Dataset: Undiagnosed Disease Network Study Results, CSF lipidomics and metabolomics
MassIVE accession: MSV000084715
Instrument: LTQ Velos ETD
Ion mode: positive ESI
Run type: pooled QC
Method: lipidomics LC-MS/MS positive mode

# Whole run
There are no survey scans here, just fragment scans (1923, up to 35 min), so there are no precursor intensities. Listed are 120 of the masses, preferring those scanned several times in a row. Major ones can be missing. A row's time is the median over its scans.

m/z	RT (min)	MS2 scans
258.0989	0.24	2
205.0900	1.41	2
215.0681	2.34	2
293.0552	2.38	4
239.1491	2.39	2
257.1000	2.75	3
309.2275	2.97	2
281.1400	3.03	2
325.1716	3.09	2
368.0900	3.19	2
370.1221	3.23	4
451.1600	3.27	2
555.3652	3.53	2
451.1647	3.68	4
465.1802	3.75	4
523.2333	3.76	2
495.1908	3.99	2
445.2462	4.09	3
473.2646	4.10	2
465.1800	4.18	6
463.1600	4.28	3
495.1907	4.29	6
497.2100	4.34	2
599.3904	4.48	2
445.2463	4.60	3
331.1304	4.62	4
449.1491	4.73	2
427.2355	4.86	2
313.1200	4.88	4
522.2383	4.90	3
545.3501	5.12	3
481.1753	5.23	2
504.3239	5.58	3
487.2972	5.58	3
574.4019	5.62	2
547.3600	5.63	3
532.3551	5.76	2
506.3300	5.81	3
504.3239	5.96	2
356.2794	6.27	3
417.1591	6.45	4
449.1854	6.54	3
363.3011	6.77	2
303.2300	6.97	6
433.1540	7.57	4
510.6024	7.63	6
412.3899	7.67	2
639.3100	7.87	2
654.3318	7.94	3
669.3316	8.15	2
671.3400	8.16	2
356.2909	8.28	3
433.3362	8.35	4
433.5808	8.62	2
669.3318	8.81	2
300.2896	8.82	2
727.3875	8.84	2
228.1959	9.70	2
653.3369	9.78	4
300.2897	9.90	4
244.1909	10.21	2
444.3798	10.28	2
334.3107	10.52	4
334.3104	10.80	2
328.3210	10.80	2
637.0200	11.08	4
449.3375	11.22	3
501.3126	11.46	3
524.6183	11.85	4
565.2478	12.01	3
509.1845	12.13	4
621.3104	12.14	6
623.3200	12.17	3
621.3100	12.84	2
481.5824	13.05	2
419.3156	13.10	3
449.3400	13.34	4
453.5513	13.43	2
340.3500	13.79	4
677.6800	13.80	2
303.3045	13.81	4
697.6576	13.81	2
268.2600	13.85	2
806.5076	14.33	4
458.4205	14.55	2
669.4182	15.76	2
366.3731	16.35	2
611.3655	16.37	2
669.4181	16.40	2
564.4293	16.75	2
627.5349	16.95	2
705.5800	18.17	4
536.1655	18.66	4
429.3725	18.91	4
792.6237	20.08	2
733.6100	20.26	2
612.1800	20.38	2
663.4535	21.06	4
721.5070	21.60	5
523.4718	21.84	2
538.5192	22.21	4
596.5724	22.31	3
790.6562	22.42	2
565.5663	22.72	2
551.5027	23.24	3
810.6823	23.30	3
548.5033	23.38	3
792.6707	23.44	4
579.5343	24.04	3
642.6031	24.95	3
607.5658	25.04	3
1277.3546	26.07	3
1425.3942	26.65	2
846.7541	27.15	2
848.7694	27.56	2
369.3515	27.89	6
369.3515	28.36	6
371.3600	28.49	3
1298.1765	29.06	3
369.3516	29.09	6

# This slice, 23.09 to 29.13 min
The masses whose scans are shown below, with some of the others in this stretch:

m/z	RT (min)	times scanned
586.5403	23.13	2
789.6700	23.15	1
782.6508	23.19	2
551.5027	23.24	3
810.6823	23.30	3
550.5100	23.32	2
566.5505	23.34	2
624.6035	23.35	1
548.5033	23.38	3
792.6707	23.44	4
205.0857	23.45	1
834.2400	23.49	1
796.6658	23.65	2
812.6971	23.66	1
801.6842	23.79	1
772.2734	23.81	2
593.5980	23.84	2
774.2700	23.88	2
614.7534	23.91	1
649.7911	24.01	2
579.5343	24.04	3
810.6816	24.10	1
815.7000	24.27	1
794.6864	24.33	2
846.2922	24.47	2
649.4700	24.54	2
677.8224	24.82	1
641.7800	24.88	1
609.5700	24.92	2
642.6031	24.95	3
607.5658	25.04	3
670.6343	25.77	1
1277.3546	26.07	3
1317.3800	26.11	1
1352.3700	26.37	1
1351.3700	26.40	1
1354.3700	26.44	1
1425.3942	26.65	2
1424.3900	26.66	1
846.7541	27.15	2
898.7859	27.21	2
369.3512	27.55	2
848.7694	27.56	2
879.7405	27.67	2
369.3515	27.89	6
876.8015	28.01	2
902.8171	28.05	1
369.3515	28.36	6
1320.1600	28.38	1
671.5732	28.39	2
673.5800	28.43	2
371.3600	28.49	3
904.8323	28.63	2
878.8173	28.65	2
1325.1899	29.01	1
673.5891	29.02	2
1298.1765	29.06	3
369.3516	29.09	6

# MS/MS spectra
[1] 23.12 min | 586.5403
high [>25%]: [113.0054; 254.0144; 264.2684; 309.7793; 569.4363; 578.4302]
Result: Best ion formula, uncertain: C35H72NO5+.

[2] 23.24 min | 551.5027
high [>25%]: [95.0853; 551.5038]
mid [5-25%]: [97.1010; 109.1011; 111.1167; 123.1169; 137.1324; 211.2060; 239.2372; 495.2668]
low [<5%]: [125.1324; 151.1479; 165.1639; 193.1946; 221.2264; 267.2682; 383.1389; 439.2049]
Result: Composition C35H67O4+; not identified further.
Peaks: 551.5038 = C35H67O4+ (precursor) | 267.2682 = C18H35O+ | 239.2372 = C16H31O+ | 221.2264 = C16H29+ | 211.2060 = C14H27O+ | 165.1639 = C12H21+ | 151.1479 = C11H19+ | 137.1324 = C10H17+ | 125.1324 = C9H17+ | 123.1169 = C9H15+ | 111.1167 = C8H15+ | 109.1011 = C8H13+ | 97.1010 = C7H13+ | 95.0853 = C7H11+

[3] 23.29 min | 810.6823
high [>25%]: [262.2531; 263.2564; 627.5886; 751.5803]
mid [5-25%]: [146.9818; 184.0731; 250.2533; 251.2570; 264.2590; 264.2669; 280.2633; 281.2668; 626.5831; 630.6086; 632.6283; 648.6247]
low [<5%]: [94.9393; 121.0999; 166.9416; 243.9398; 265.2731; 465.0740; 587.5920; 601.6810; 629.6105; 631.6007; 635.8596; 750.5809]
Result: Composition C48H92NO8+; not identified further.

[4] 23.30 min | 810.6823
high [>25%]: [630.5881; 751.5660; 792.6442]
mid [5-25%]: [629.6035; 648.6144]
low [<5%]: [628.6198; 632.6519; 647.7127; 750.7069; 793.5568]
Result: Best ion formula, uncertain: C48H92NO8+. A better scan would help confirm this.

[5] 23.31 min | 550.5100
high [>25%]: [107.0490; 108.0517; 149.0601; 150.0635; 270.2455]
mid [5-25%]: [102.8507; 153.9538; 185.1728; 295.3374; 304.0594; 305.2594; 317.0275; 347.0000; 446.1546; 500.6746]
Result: Best ion formula, uncertain: C35H66NO3+. What was isolated is the M+2 isotope of that ion.

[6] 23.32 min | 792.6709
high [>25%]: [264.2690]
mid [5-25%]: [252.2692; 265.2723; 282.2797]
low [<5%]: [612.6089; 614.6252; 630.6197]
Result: Probably HexCer 42:2;O2, C48H91NO8, as [M+H-H2O]+.
Peaks: 614.6252 = C42H80NO+ | 282.2797 = C18H36NO+ | 264.2690 = C18H34N+ | 252.2692 = C17H34N+

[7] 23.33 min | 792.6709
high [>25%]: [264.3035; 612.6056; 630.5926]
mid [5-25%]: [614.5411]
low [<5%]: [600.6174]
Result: Tentatively the lipid HexCer 42:2;O2 (C48H91NO8, [M+H-H2O]+).
Peaks: 630.5926 = C42H78O3+•

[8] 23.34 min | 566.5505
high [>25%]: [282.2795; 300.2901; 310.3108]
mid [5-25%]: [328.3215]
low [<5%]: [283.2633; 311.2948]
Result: Ion C36H72NO3+, likely [M+H]+ of C36H71NO3; structure open.
Peaks: 328.3215 = C20H42NO2+ | 310.3108 = C20H40NO+ | 300.2901 = C18H38NO2+ | 283.2633 = C18H35O2+ | 282.2795 = C18H36NO+
Structure candidates for C36H71NO3 [M+H]+, most likely first: N-hexadecanoyl-N-(2-hydroxyethyl)octadecanamide, CCCCCCCCCCCCCCCCCC(=O)N(CCO)C(=O)CCCCCCCCCCCCCCC: 0.06 | CCCCCCCCCCCCCCCCCC(=O)NCCOC(=O)CCCCCCCCCCCCCCC (in silico): 0.03 | CCCCCCCCCCCCCCCCCC(=O)OCCNC(=O)CCCCCCCCCCCCCCC (in silico): 0.03 | not listed: 0.88

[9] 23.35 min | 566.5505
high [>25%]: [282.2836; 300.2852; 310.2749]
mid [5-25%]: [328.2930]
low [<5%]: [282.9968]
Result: Best ion formula, uncertain: C36H72NO3+. A better scan would help confirm this. Much of the strong signal is not assigned to this ion.

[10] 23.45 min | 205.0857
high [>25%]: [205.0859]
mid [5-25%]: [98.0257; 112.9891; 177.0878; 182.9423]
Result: Composition C12H13O3+; not identified further. A better scan would help confirm this.

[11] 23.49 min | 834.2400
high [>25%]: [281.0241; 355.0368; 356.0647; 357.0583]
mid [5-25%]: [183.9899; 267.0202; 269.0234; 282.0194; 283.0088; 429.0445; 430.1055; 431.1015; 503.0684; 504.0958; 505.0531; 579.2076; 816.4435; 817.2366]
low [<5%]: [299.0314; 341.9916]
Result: Reads as siloxane background ion. A better scan would help confirm this.

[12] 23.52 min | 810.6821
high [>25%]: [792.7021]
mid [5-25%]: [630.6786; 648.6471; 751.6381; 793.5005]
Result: Best ion formula, uncertain: C48H92NO8+. A better scan would help confirm this. Much of the strong signal is not assigned to this ion.

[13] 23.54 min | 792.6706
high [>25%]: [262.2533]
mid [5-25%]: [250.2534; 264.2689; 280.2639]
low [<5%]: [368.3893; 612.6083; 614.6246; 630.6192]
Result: Tentatively the lipid HexCer 42:2;O2 (C48H91NO8, [M+H-H2O]+).
Peaks: 614.6246 = C42H80NO+ | 280.2639 = C18H34NO+ | 264.2689 = C18H34N+ | 262.2533 = C18H32N+ | 250.2534 = C17H32N+

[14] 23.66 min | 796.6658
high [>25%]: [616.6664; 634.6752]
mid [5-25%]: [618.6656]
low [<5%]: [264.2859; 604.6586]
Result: Composition C47H90NO8+; not identified further. A better scan would help confirm this. Much of the strong signal is not assigned to this ion.

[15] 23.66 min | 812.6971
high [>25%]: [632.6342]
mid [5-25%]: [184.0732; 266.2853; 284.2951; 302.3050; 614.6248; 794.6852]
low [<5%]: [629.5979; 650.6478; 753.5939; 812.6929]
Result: Tentatively the lipid HexCer 42:1;O2 (C48H93NO8, [M+H]+).
Peaks: 812.6929 = C48H94NO8+ (precursor) | 794.6852 = C48H92NO7+ (loss of H2O) | 632.6342 = C42H82NO2+ | 614.6248 = C42H80NO+ | 302.3050 = C18H40NO2+ | 284.2951 = C18H38NO+ | 266.2853 = C18H36N+

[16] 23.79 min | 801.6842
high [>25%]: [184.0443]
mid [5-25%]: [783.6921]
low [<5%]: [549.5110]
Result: Probably SM 41:1;O2, C46H93N2O6P, as [M+H]+.

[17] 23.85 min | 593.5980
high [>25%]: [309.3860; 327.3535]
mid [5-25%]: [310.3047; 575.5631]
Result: Best ion formula, uncertain: C38H77N2O2+. A better scan would help confirm this. Much of the strong signal is not assigned to this ion.

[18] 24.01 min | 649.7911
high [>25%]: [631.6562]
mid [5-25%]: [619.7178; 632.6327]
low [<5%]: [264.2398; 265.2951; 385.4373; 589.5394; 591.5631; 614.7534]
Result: Reads as inorganic or metal-containing ion.

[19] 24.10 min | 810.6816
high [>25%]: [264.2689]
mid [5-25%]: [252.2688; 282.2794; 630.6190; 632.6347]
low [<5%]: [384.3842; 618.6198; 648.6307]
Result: Lipid: HexCer 18:1;O2/24:1 (C48H91NO8, [M+H]+). Double-bond positions are not determined.
Peaks: 632.6347 = C42H82NO2+ | 630.6190 = C42H80NO2+ | 282.2794 = C18H36NO+ | 264.2689 = C18H34N+ | 252.2688 = C17H34N+

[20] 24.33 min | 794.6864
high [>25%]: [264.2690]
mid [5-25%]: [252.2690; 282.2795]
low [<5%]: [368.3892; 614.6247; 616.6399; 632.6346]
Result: Ion C48H92NO7+, likely [M+H-H2O]+ of C48H93NO8; structure open.
Peaks: 616.6399 = C42H82NO+ | 282.2795 = C18H36NO+ | 264.2690 = C18H34N+ | 252.2690 = C17H34N+

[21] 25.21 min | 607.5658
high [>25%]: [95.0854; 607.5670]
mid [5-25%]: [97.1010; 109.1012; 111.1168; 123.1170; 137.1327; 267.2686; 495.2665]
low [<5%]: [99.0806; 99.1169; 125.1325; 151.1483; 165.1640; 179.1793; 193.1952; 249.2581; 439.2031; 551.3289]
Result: Composition C39H75O4+; not identified further. Likely class: Glycerolipids.
Peaks: 607.5670 = C39H75O4+ (precursor) | 267.2686 = C18H35O+ | 249.2581 = C18H33+ | 193.1952 = C14H25+ | 165.1640 = C12H21+ | 151.1483 = C11H19+ | 137.1327 = C10H17+ | 125.1325 = C9H17+ | 123.1170 = C9H15+ | 111.1168 = C8H15+ | 109.1012 = C8H13+ | 97.1010 = C7H13+ | 95.0854 = C7H11+

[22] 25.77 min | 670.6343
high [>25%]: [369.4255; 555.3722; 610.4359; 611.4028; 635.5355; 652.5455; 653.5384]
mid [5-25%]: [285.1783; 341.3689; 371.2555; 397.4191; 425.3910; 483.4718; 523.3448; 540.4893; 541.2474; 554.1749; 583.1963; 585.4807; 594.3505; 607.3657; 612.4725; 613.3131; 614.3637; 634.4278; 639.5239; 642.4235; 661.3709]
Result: Best ion formula, uncertain: C41H84NO5+. A better scan would help confirm this.

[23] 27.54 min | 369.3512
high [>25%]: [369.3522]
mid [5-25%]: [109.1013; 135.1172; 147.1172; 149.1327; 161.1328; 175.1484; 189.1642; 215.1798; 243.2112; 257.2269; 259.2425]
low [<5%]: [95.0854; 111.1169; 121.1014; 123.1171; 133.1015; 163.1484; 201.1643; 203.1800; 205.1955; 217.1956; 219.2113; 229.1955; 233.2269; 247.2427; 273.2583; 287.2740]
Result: Composition C27H45+; not identified further.
Peaks: 369.3522 = C27H45+ (precursor) | 287.2740 = C21H35+ (loss of C6H10) | 273.2583 = C20H33+ (loss of C7H12) | 259.2425 = C19H31+ | 257.2269 = C19H29+ | 247.2427 = C18H31+ | 243.2112 = C18H27+ | 233.2269 = C17H29+ | 229.1955 = C17H25+ | 219.2113 = C16H27+ | 217.1956 = C16H25+ | 215.1798 = C16H23+ | 205.1955 = C15H25+ | 203.1800 = C15H23+ | 201.1643 = C15H21+ | 189.1642 = C14H21+ | 175.1484 = C13H19+ | 163.1484 = C12H19+ | 161.1328 = C12H17+ | 149.1327 = C11H17+ | 147.1172 = C11H15+ | 135.1172 = C10H15+ | 133.1015 = C10H13+ | 123.1171 = C9H15+ | 121.1014 = C9H13+ | 111.1169 = C8H15+ | 109.1013 = C8H13+ | 95.0854 = C7H11+

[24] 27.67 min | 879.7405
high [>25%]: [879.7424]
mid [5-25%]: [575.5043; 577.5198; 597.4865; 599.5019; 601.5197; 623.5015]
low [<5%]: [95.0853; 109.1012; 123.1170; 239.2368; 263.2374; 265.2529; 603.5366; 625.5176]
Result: Ion C55H100NaO6+, likely [M+Na]+ of C55H100O6; structure open.
Peaks: 879.7424 = C55H100NaO6+ (precursor) | 623.5015 = C39H68NaO4+ | 603.5366 = C39H71O4+ | 577.5198 = C37H69O4+ | 575.5043 = C37H67O4+ | 265.2529 = C18H33O+ | 263.2374 = C18H31O+ | 239.2368 = C16H31O+ | 123.1170 = C9H15+ | 109.1012 = C8H13+ | 95.0853 = C7H11+

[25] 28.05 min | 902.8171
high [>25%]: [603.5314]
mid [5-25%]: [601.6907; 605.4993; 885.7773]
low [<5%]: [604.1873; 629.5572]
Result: Level 3: TG 54:3 | C57H104O6 | [M+NH4]+. Sum composition; the individual chains are not resolved.

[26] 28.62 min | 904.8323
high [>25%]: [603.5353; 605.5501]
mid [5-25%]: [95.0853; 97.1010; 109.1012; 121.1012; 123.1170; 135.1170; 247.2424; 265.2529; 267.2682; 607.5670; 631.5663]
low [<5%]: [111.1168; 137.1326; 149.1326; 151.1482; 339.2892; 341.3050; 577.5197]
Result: triacylglycerol; TG 54:2; C57H106O6; [M+NH4]+. Only the total of carbons and double bonds is known.
Peaks: 631.5663 = C41H75O4+ | 607.5670 = C39H75O4+ | 605.5501 = C39H73O4+ | 603.5353 = C39H71O4+ | 267.2682 = C18H35O+ | 265.2529 = C18H33O+ | 247.2424 = C18H31+ | 149.1326 = C11H17+ | 135.1170 = C10H15+ | 123.1170 = C9H15+ | 121.1012 = C9H13+ | 111.1168 = C8H15+ | 109.1012 = C8H13+ | 97.1010 = C7H13+ | 95.0853 = C7H11+

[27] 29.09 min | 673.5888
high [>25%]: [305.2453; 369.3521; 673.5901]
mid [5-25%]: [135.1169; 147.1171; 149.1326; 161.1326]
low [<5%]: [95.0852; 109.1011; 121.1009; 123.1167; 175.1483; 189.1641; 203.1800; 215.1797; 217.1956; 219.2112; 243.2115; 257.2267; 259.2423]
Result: Ion C45H78NaO2+, likely [M+Na]+ of C45H78O2; structure open.
Peaks: 673.5901 = C45H78NaO2+ (precursor) | 369.3521 = C27H45+ | 305.2453 = C18H34NaO2+ | 175.1483 = C13H19+ | 161.1326 = C12H17+ | 149.1326 = C11H17+ | 147.1171 = C11H15+ | 135.1169 = C10H15+ | 95.0852 = C7H11+

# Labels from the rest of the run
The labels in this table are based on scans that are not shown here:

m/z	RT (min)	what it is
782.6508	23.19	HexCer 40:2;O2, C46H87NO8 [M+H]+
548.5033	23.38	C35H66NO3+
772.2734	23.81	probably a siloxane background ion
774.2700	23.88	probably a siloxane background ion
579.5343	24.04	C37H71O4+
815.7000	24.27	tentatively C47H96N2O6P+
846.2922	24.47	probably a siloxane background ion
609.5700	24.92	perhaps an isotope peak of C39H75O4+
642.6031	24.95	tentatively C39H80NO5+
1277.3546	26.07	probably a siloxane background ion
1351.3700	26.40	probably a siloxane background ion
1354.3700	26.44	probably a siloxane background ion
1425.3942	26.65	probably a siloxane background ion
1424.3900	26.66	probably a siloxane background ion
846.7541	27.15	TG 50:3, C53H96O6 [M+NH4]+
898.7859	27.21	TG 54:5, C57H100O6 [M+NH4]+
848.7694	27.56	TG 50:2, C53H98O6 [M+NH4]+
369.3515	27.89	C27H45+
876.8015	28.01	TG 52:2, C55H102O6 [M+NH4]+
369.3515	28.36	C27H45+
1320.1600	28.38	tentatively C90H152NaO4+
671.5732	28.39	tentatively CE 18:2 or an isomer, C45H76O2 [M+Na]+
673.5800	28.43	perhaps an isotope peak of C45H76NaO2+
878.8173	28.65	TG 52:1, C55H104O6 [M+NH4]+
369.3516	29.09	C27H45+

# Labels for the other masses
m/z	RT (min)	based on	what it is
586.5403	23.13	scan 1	tentatively C35H72NO5+
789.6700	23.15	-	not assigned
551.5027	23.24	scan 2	C35H67O4+
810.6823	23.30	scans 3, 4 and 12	probably C48H92NO8+
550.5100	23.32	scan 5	perhaps an isotope peak of C35H66NO3+
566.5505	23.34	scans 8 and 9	probably C36H71NO3 [M+H]+
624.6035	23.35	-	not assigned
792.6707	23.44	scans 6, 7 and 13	likely HexCer 42:2;O2, C48H91NO8 [M+H-H2O]+
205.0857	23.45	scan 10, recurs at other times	probably C12H13O3+ (perhaps background, or a peak's tail)
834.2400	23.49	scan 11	probably a siloxane background ion
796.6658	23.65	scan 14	probably C47H90NO8+ (the spectrum may be mixed)
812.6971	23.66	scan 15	tentatively HexCer 42:1;O2, C48H93NO8 [M+H]+
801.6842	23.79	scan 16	likely SM 41:1;O2, C46H93N2O6P [M+H]+
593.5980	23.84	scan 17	tentatively C38H77N2O2+ (the spectrum may be mixed)
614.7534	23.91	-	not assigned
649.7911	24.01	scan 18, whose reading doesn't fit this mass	not assigned
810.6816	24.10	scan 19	HexCer 18:1;O2/24:1, C48H91NO8 [M+H]+
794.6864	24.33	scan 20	probably C48H93NO8 [M+H-H2O]+
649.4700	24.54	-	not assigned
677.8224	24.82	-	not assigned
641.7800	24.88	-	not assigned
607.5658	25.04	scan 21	C39H75O4+
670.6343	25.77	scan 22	tentatively C41H84NO5+
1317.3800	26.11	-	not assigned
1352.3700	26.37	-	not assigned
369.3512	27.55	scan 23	C27H45+
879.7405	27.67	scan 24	probably C55H100O6 [M+Na]+
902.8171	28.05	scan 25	TG 54:3, C57H104O6 [M+NH4]+
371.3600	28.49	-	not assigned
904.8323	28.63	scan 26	TG 54:2, C57H106O6 [M+NH4]+
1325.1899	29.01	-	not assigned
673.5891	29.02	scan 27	probably C45H78O2 [M+Na]+
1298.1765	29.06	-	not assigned